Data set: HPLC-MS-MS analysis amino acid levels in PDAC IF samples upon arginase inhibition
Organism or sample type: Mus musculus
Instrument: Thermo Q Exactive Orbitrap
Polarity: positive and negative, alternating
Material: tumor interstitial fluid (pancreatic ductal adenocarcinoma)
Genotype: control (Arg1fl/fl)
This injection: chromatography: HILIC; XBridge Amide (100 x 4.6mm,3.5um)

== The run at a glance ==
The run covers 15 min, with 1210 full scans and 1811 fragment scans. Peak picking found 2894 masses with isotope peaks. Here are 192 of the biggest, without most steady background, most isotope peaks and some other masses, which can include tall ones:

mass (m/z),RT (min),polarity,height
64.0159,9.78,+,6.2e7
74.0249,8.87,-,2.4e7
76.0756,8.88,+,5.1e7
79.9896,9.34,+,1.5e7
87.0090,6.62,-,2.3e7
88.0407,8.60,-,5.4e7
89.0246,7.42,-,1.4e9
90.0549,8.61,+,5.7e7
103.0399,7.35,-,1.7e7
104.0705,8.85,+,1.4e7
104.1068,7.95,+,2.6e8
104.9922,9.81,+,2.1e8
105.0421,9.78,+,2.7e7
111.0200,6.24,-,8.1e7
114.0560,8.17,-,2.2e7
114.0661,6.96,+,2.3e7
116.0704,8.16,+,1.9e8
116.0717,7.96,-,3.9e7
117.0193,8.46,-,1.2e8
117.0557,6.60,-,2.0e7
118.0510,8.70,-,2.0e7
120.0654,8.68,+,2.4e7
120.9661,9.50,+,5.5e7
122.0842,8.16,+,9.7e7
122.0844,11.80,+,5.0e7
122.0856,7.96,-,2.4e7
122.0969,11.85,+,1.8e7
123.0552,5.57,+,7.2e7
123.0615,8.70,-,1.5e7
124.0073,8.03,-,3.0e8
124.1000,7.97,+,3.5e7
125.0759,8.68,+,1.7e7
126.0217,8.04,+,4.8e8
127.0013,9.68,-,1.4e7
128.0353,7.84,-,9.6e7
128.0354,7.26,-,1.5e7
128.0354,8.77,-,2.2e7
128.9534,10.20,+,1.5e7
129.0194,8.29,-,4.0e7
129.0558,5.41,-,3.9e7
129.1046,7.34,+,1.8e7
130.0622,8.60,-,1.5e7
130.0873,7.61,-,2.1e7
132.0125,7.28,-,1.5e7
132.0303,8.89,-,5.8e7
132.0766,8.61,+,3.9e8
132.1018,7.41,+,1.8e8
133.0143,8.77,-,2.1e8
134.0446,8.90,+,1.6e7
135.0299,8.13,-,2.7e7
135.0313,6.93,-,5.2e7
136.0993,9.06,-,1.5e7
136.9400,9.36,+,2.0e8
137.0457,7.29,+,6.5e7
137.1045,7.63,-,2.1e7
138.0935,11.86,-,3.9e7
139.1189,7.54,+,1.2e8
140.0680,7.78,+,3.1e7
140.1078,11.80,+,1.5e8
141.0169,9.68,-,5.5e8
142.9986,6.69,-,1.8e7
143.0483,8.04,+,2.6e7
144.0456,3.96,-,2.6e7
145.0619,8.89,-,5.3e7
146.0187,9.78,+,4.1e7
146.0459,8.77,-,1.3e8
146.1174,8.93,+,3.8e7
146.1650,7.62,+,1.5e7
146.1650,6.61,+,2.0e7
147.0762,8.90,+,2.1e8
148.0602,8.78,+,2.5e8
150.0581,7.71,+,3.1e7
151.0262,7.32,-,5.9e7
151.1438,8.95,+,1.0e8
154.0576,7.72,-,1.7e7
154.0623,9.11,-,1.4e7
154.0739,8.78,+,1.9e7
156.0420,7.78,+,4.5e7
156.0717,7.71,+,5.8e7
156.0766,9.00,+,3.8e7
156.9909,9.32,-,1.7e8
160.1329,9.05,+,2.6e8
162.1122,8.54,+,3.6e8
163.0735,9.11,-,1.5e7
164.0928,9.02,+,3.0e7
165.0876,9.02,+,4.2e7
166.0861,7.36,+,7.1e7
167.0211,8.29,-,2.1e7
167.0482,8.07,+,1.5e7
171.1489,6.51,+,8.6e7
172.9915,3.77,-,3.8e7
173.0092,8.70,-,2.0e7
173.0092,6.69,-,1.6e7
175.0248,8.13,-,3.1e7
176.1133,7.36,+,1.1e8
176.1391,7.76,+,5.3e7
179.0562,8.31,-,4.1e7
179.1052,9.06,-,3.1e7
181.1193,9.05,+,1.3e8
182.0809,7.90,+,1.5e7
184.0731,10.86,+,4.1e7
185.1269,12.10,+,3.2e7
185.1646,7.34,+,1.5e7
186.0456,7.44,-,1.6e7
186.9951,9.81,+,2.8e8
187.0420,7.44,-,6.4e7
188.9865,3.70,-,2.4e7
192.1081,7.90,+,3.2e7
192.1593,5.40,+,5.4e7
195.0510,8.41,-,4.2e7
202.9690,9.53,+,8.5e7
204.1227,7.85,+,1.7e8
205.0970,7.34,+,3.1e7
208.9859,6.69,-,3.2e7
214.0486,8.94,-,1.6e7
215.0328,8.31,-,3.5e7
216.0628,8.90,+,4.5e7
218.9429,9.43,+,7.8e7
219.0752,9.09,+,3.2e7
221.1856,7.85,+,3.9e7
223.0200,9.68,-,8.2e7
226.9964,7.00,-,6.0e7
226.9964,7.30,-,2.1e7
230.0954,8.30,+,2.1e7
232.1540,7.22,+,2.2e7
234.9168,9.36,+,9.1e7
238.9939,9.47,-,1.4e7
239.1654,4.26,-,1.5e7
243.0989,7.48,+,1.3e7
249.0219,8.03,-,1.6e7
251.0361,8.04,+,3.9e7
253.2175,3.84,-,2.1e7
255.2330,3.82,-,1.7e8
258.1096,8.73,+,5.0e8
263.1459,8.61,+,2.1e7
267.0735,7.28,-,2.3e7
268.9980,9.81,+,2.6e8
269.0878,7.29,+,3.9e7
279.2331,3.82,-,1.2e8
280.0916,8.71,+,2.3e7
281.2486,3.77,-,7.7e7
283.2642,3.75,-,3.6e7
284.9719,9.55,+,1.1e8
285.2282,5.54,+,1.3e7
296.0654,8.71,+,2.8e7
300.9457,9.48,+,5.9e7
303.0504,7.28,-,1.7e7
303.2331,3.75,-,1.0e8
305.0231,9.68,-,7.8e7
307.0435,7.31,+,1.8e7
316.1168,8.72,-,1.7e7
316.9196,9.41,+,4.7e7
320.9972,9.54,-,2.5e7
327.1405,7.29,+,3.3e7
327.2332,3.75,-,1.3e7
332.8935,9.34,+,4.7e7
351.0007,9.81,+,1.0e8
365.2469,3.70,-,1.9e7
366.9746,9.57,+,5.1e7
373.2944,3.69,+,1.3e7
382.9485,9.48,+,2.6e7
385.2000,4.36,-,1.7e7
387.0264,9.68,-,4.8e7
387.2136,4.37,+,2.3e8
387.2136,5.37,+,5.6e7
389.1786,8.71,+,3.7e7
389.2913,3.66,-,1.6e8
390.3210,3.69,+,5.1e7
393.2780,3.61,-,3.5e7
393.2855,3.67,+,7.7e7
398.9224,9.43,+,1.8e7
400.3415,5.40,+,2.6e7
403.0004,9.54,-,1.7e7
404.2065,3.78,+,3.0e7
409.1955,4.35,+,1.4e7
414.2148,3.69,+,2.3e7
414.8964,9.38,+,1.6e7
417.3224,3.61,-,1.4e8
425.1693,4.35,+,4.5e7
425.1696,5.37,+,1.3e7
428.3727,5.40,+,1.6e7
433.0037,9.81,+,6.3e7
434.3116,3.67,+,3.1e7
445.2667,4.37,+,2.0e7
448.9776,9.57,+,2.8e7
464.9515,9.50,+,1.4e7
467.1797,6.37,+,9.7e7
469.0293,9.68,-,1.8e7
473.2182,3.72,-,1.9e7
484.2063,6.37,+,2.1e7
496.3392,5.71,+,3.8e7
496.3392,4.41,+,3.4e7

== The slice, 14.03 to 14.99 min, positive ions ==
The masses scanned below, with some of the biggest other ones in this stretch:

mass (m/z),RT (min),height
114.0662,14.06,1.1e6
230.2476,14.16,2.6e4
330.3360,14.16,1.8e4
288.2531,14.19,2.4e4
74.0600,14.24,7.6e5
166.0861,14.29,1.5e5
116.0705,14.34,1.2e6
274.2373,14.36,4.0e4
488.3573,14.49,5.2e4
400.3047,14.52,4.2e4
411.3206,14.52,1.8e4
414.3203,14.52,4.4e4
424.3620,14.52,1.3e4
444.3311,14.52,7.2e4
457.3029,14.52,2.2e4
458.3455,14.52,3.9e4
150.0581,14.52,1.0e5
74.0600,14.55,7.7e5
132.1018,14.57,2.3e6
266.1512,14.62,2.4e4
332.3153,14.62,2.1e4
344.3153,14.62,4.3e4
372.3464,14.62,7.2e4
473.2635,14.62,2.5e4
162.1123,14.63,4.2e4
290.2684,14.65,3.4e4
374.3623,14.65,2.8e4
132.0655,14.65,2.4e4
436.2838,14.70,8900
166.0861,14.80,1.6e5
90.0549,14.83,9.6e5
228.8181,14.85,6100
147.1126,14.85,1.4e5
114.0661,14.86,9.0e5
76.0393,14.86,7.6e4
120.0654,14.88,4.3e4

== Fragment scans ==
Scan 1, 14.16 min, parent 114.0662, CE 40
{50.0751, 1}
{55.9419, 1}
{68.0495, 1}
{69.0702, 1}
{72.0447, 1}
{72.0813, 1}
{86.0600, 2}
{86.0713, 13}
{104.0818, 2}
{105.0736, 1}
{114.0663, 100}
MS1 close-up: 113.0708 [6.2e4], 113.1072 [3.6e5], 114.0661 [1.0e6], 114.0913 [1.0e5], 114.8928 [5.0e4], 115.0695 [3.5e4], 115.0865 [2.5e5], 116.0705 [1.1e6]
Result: [M+H]+ of C4H7N3O; a weak lead is Creatinine, CN1CC(=O)NC1=N or something close to it.
Peaks:
- m/z 72.0447 C3H6NO+ (CH2N2 lost)
- m/z 86.0713 C3H8N3+ (CO lost)
- m/z 114.0663 precursor
Possible structures (probability):
- Creatinine, CN1CC(=O)NC1=N as [M+H]+ (27%)
- Creatine, CN(CC(=O)O)C(=N)N as [M+H-H2O]+ (7%)
- not listed (66%)

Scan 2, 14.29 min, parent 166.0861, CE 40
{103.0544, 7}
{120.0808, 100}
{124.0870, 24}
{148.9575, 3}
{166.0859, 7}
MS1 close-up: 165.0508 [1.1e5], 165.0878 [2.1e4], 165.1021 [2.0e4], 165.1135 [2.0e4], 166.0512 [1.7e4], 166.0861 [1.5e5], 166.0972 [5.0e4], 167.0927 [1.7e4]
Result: Likely formula C9H11NO2 ([M+H]+, ion C9H12NO2+).
Peaks:
- m/z 103.0544 C8H7+ (CH5NO2 lost)
- m/z 120.0808 C8H10N+ (CH2O2 lost)
- m/z 166.0859 precursor
Possible structures for C9H11NO2 [M+H]+ (probability):
- Phenylalanine, NC(Cc1ccccc1)C(=O)O (34%)
- not listed (66%)

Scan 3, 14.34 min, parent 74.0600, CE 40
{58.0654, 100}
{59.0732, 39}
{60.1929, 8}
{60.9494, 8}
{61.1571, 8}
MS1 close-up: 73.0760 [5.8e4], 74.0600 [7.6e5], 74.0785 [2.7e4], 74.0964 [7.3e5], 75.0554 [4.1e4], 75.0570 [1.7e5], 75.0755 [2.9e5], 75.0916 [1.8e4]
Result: Composition C3H8NO+; not identified further. The spectrum may be mixed.

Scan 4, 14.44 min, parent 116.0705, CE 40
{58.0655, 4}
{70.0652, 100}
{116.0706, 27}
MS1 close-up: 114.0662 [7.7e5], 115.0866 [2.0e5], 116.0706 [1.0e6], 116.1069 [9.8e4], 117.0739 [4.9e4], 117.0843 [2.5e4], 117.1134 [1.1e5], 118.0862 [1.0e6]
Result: Likely Proline, O=C(O)C1CCCN1 or a close isomer (C5H9NO2, [M+H]+). Likely class: Carboxylic acids and derivatives.
Peaks:
- m/z 70.0652 C4H8N+ (CH2O2 lost)
- m/z 116.0706 precursor
Possible structures for C5H9NO2 [M+H]+ (probability):
- Proline, O=C(O)C1CCCN1 (49%)
- not listed (51%)

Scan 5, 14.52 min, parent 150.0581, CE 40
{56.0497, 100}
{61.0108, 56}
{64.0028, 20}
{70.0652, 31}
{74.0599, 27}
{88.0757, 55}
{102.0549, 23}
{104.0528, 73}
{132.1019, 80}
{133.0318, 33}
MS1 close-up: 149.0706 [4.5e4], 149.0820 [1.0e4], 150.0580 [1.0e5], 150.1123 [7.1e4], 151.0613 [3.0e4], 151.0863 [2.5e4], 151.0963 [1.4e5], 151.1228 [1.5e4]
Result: Precursor loses NH3 to 133.0318, CH2O2 to 104.0528. Low-mass fragments fit 102.0549 C4H8NO2+, 88.0757 C4H10NO+, 74.0599 C3H8NO+, 70.0652 C4H8N+, 56.0497 C3H6N+. No formula scored well. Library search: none. The spectrum may be mixed.

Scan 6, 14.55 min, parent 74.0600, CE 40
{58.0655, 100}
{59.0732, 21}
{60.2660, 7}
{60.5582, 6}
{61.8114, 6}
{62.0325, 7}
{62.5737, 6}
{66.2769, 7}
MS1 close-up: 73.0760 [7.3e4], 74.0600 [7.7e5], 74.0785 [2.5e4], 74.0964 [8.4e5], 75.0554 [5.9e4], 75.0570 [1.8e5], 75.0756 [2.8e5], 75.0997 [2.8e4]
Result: Composition C3H8NO+; not identified further. The spectrum may be mixed.

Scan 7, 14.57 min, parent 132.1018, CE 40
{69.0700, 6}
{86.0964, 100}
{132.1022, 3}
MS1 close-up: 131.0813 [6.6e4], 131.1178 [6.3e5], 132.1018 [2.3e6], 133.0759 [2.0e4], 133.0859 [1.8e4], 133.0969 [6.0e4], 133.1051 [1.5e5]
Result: [M+H]+ of C6H13NO2; a weak lead is Isoleucine, CCC(C)C(N)C(=O)O or something close to it. Likely class: Carboxylic acids and derivatives.
Peaks:
- m/z 69.0700 C5H9+ (CH5NO2 lost)
- m/z 86.0964 C5H12N+ (CH2O2 lost)
- m/z 132.1022 precursor
Possible structures for C6H13NO2 [M+H]+ (probability):
- Isoleucine, CCC(C)C(N)C(=O)O (26%)
- Leucine, CC(C)CC(N)C(=O)O (9%)
- Norleucine, CCCCC(N)C(=O)O (3%)
- not listed (62%)

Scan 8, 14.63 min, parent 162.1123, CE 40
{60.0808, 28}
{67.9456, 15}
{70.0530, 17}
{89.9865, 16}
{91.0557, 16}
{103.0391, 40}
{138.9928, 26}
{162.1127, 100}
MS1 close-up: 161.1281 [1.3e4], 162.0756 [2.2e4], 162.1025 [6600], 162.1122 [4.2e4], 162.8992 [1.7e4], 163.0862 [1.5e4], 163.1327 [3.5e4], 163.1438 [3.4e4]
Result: Composition C7H16NO3+; not identified further.

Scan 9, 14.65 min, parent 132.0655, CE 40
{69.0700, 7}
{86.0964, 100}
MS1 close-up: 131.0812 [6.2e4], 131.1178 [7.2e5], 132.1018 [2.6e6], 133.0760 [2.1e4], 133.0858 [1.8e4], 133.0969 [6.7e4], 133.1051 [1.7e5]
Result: Best ion formula, uncertain: C5H10NO3+. A better scan would help confirm this. Some main peaks are unassigned, so the spectrum may be mixed. The spectrum may be mixed.

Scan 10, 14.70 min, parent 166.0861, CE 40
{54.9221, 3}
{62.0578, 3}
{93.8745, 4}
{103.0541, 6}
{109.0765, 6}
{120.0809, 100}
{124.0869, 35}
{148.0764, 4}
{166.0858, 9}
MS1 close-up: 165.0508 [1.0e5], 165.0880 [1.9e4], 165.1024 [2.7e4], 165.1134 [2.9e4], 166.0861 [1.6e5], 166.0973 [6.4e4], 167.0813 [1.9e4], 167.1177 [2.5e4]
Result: [M+H]+ of C9H11NO2; a weak lead is Phenylalanine, NC(Cc1ccccc1)C(=O)O or something close to it.
Peaks:
- m/z 103.0541 C8H7+ (CH5NO2 lost)
- m/z 120.0809 C8H10N+ (CH2O2 lost)
- m/z 166.0858 precursor
Possible structures for C9H11NO2 [M+H]+ (probability):
- Phenylalanine, NC(Cc1ccccc1)C(=O)O (44%)
- not listed (56%)

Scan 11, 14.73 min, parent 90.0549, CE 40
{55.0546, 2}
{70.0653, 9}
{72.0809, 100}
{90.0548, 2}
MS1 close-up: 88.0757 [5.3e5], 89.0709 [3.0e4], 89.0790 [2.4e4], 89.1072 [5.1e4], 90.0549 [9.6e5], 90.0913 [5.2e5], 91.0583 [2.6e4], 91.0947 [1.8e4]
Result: Composition C3H8NO2+; not identified further. Some main peaks are unassigned, so the spectrum may be mixed.

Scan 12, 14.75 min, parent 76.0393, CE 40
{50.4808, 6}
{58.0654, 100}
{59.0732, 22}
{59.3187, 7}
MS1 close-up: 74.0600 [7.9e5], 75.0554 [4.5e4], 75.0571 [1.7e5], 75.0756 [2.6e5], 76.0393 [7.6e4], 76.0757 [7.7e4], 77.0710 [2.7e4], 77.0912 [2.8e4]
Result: Composition C2H6NO2+; not identified further. Some main peaks are unassigned, so the spectrum may be mixed. The spectrum may be mixed.

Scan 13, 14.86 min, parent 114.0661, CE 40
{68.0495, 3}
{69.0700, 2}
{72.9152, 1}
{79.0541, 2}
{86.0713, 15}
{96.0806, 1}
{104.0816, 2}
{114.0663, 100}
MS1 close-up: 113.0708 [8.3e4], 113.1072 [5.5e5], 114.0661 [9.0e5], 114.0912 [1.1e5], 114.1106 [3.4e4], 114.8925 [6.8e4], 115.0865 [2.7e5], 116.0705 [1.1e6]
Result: [M+H]+ of C4H7N3O; a weak lead is Creatinine, CN1CC(=O)NC1=N or something close to it. Likely class: Carboxylic acids and derivatives.
Peaks:
- m/z 86.0713 C3H8N3+ (CO lost)
- m/z 114.0663 precursor
Possible structures (probability):
- Creatinine, CN1CC(=O)NC1=N as [M+H]+ (27%)
- Creatine, CN(CC(=O)O)C(=N)N as [M+H-H2O]+ (7%)
- not listed (66%)

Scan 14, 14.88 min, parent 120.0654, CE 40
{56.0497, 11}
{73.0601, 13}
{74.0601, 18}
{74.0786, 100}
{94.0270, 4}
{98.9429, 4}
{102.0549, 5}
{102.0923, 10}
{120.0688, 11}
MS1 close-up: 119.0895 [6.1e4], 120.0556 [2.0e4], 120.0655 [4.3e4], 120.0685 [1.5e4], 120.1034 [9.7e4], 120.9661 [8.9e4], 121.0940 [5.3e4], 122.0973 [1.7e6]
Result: Composition C4H10NO3+; not identified further. Some main peaks are unassigned, so the spectrum may be mixed. The spectrum may be mixed.

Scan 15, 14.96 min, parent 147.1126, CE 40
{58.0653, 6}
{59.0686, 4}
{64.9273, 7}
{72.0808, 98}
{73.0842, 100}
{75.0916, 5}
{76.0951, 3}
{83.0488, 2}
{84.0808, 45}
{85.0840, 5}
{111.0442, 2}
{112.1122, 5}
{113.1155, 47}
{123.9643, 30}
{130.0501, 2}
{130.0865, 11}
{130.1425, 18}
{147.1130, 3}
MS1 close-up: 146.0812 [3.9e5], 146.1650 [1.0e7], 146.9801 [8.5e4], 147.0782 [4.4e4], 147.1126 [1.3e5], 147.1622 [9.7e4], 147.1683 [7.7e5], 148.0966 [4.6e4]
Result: Composition C6H15N2O2+; not identified further. Some main peaks are unassigned, so the spectrum may be mixed. The spectrum may be mixed.

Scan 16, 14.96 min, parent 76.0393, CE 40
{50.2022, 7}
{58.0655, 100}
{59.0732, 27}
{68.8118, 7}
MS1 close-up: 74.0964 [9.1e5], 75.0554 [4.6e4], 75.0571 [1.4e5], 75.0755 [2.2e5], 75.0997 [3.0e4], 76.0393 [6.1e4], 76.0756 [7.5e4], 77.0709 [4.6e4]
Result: Composition C2H6NO2+; not identified further. Some main peaks are unassigned, so the spectrum may be mixed. The spectrum may be mixed.

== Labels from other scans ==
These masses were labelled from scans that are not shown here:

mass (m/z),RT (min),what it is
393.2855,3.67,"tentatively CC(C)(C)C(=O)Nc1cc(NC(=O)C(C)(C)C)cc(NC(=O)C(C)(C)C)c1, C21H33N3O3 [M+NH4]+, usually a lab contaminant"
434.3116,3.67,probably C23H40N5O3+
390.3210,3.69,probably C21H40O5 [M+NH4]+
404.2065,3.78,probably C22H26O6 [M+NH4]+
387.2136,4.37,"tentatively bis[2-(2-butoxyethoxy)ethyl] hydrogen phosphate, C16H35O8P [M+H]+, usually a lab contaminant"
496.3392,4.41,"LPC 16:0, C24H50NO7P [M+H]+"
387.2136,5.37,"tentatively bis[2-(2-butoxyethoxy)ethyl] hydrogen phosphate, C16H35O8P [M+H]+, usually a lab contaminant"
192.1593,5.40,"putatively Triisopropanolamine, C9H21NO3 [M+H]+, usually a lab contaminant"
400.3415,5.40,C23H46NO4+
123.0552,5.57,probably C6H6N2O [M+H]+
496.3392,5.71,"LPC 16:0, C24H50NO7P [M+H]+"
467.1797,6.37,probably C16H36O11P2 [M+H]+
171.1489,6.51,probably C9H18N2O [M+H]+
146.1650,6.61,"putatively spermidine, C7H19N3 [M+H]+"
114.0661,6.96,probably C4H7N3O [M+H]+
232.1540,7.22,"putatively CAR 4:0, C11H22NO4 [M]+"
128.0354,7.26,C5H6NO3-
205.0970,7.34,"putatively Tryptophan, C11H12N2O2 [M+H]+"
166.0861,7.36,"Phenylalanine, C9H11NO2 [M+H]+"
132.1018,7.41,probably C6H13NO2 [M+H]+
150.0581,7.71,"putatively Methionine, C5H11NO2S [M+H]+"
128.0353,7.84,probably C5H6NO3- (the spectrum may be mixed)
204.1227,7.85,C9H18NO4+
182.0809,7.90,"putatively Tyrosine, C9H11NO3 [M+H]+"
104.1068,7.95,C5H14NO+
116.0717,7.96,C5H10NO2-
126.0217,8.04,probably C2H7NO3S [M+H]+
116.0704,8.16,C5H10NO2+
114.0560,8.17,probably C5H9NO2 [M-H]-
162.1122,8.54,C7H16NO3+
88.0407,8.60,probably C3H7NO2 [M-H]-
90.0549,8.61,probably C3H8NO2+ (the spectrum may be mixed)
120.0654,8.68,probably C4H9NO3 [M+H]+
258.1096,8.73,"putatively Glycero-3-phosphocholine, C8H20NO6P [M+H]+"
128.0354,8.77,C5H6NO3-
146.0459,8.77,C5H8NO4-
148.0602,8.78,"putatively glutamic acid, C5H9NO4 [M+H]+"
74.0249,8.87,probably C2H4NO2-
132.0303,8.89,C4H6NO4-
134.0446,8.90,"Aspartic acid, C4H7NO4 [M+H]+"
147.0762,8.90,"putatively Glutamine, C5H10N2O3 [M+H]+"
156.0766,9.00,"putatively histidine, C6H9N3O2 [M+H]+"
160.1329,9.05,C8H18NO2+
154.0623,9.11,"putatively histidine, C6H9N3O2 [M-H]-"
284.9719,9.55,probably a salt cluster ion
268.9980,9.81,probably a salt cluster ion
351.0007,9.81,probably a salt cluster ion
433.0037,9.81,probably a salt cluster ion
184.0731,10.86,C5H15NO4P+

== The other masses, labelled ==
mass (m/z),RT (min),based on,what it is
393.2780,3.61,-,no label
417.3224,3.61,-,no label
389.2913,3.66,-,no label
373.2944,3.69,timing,probably [M+H]+ of the molecule that gives 390.3210 (C21H40O5)
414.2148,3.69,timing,"probably [M+K]+ of the molecule that gives 393.2855 (C21H33N3O3), usually a lab contaminant"
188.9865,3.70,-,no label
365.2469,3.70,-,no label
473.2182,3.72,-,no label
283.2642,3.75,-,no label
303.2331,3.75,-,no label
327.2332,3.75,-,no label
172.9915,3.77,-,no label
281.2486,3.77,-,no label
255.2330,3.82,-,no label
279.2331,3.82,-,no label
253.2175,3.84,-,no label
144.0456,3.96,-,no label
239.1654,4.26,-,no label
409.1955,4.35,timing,"probably [M+Na]+ of the molecule that gives 387.2136 (C16H35O8P), usually a lab contaminant"
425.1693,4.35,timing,"probably [M+K]+ of the molecule that gives 387.2136 (C16H35O8P), usually a lab contaminant"
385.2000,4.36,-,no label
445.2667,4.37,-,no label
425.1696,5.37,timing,"probably [M+K]+ of the molecule that gives 387.2136 (C16H35O8P), usually a lab contaminant"
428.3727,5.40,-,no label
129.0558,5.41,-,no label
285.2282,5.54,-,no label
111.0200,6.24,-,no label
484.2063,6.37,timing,probably [M+NH4]+ of the molecule that gives 467.1797 (C16H36O11P2)
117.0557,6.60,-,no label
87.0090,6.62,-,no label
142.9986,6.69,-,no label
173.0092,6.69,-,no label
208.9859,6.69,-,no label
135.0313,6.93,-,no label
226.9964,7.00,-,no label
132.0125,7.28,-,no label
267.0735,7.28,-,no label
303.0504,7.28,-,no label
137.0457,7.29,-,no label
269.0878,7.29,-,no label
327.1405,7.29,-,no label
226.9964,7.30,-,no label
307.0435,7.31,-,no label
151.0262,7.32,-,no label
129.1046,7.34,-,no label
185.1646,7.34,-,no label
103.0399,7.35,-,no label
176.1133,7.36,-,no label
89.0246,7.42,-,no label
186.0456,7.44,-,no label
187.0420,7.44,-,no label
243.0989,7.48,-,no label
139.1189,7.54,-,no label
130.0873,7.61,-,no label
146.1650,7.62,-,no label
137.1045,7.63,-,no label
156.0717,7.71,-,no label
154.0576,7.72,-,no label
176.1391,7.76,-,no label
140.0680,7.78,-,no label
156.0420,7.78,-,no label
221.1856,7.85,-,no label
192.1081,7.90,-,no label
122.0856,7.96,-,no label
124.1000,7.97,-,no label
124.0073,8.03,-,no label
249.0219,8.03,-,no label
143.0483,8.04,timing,probably [M+NH4]+ of the molecule that gives 126.0217 (C2H7NO3S)
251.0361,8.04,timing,probably [2M+H]+ of the molecule that gives 126.0217 (C2H7NO3S)
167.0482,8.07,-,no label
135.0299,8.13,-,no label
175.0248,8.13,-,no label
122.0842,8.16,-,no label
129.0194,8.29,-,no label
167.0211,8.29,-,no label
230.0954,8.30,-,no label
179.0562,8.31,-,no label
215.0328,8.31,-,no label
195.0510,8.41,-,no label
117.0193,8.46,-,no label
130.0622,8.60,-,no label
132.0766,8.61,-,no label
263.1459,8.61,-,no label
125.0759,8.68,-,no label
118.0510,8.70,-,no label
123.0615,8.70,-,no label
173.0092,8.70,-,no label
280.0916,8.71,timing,probably [M+Na]+ of the molecule that gives 258.1096 (putatively Glycero-3-phosphocholine)
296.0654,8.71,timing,probably [M+K]+ of the molecule that gives 258.1096 (putatively Glycero-3-phosphocholine)
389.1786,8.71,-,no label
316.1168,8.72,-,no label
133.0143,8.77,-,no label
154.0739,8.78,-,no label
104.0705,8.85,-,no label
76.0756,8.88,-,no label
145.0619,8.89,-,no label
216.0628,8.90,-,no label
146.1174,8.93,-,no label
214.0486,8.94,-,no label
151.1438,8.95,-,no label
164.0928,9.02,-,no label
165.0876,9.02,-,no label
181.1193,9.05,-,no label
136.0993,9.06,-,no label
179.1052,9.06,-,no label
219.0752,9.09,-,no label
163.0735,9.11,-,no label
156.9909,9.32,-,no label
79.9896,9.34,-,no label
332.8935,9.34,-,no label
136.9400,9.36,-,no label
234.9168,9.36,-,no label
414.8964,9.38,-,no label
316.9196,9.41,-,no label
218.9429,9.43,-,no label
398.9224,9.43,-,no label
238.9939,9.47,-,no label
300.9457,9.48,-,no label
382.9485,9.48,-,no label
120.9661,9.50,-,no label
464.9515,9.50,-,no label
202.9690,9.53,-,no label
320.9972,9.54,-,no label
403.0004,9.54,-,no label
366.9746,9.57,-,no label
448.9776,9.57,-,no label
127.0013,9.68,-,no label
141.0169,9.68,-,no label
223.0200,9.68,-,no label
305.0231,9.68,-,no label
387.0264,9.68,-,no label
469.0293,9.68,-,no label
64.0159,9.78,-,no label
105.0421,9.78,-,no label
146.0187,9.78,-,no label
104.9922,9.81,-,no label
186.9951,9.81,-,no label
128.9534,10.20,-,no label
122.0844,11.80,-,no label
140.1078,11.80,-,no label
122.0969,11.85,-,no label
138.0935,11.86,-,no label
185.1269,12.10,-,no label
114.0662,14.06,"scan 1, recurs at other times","tentatively Creatinine or an isomer, C4H7N3O [M+H]+ (perhaps background, or a peak's tail)"
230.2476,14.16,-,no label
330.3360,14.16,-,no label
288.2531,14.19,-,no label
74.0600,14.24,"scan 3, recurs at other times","probably C3H8NO+ (the spectrum may be mixed) (perhaps background, or a peak's tail)"
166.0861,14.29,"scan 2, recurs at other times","probably C9H11NO2 [M+H]+ (perhaps background, or a peak's tail)"
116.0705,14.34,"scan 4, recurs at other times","likely Proline or an isomer, C5H9NO2 [M+H]+ (perhaps background, or a peak's tail)"
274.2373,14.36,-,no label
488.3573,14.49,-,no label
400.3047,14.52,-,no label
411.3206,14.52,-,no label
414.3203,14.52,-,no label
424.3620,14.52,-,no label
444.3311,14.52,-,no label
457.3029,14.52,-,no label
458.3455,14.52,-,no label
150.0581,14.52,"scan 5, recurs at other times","no label (perhaps background, or a peak's tail)"
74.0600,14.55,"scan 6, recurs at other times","probably C3H8NO+ (the spectrum may be mixed) (perhaps background, or a peak's tail)"
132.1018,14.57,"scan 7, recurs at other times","tentatively Isoleucine or an isomer, C6H13NO2 [M+H]+ (perhaps background, or a peak's tail)"
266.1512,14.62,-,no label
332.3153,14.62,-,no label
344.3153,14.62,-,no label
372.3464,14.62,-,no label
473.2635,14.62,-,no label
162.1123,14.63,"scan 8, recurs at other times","probably C7H16NO3+ (perhaps background, or a peak's tail)"
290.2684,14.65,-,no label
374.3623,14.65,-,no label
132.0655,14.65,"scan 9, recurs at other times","tentatively C5H10NO3+ (the spectrum may be mixed) (perhaps background, or a peak's tail)"
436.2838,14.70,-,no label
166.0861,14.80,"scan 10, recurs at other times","tentatively Phenylalanine or an isomer, C9H11NO2 [M+H]+ (perhaps background, or a peak's tail)"
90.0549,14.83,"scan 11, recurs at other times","probably C3H8NO2+ (the spectrum may be mixed) (perhaps background, or a peak's tail)"
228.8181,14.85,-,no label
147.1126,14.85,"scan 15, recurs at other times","probably C6H15N2O2+ (the spectrum may be mixed) (perhaps background, or a peak's tail)"
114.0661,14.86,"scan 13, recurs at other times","tentatively Creatinine or an isomer, C4H7N3O [M+H]+ (perhaps background, or a peak's tail)"
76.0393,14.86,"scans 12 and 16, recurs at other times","probably C2H6NO2+ (the spectrum may be mixed) (perhaps background, or a peak's tail)"
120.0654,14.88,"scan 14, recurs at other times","probably C4H10NO3+ (the spectrum may be mixed) (perhaps background, or a peak's tail)"

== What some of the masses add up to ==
- At 3.67 min, 2 masses probably come from one molecule, tentatively CC(C)(C)C(=O)Nc1cc(NC(=O)C(C)(C)C)cc(NC(=O)C(C)(C)C)c1 (C21H33N3O3), usually a lab contaminant: 393.2855 [M+NH4]+ and 414.2148 [M+K]+.
- At 3.69 min, 2 masses probably come from one molecule, C21H40O5: 390.3210 [M+NH4]+ and 373.2944 [M+H]+.
- At 4.37 min, 3 masses probably come from one molecule, tentatively bis[2-(2-butoxyethoxy)ethyl] hydrogen phosphate (C16H35O8P), usually a lab contaminant: 387.2136 [M+H]+, 409.1955 [M+Na]+ and 425.1693 [M+K]+.
- At 5.37 min, 2 masses probably come from one molecule, tentatively bis[2-(2-butoxyethoxy)ethyl] hydrogen phosphate (C16H35O8P), usually a lab contaminant: 387.2136 [M+H]+ and 425.1696 [M+K]+.
- At 6.37 min, 2 masses probably come from one molecule, C16H36O11P2: 467.1797 [M+H]+ and 484.2063 [M+NH4]+.
- At 8.04 min, 3 masses probably come from one molecule, C2H7NO3S: 126.0217 [M+H]+, 143.0483 [M+NH4]+ and 251.0361 [2M+H]+.
- At 8.73 min, 3 masses probably come from one molecule, putatively Glycero-3-phosphocholine (C8H20NO6P): 258.1096 [M+H]+, 280.0916 [M+Na]+ and 296.0654 [M+K]+.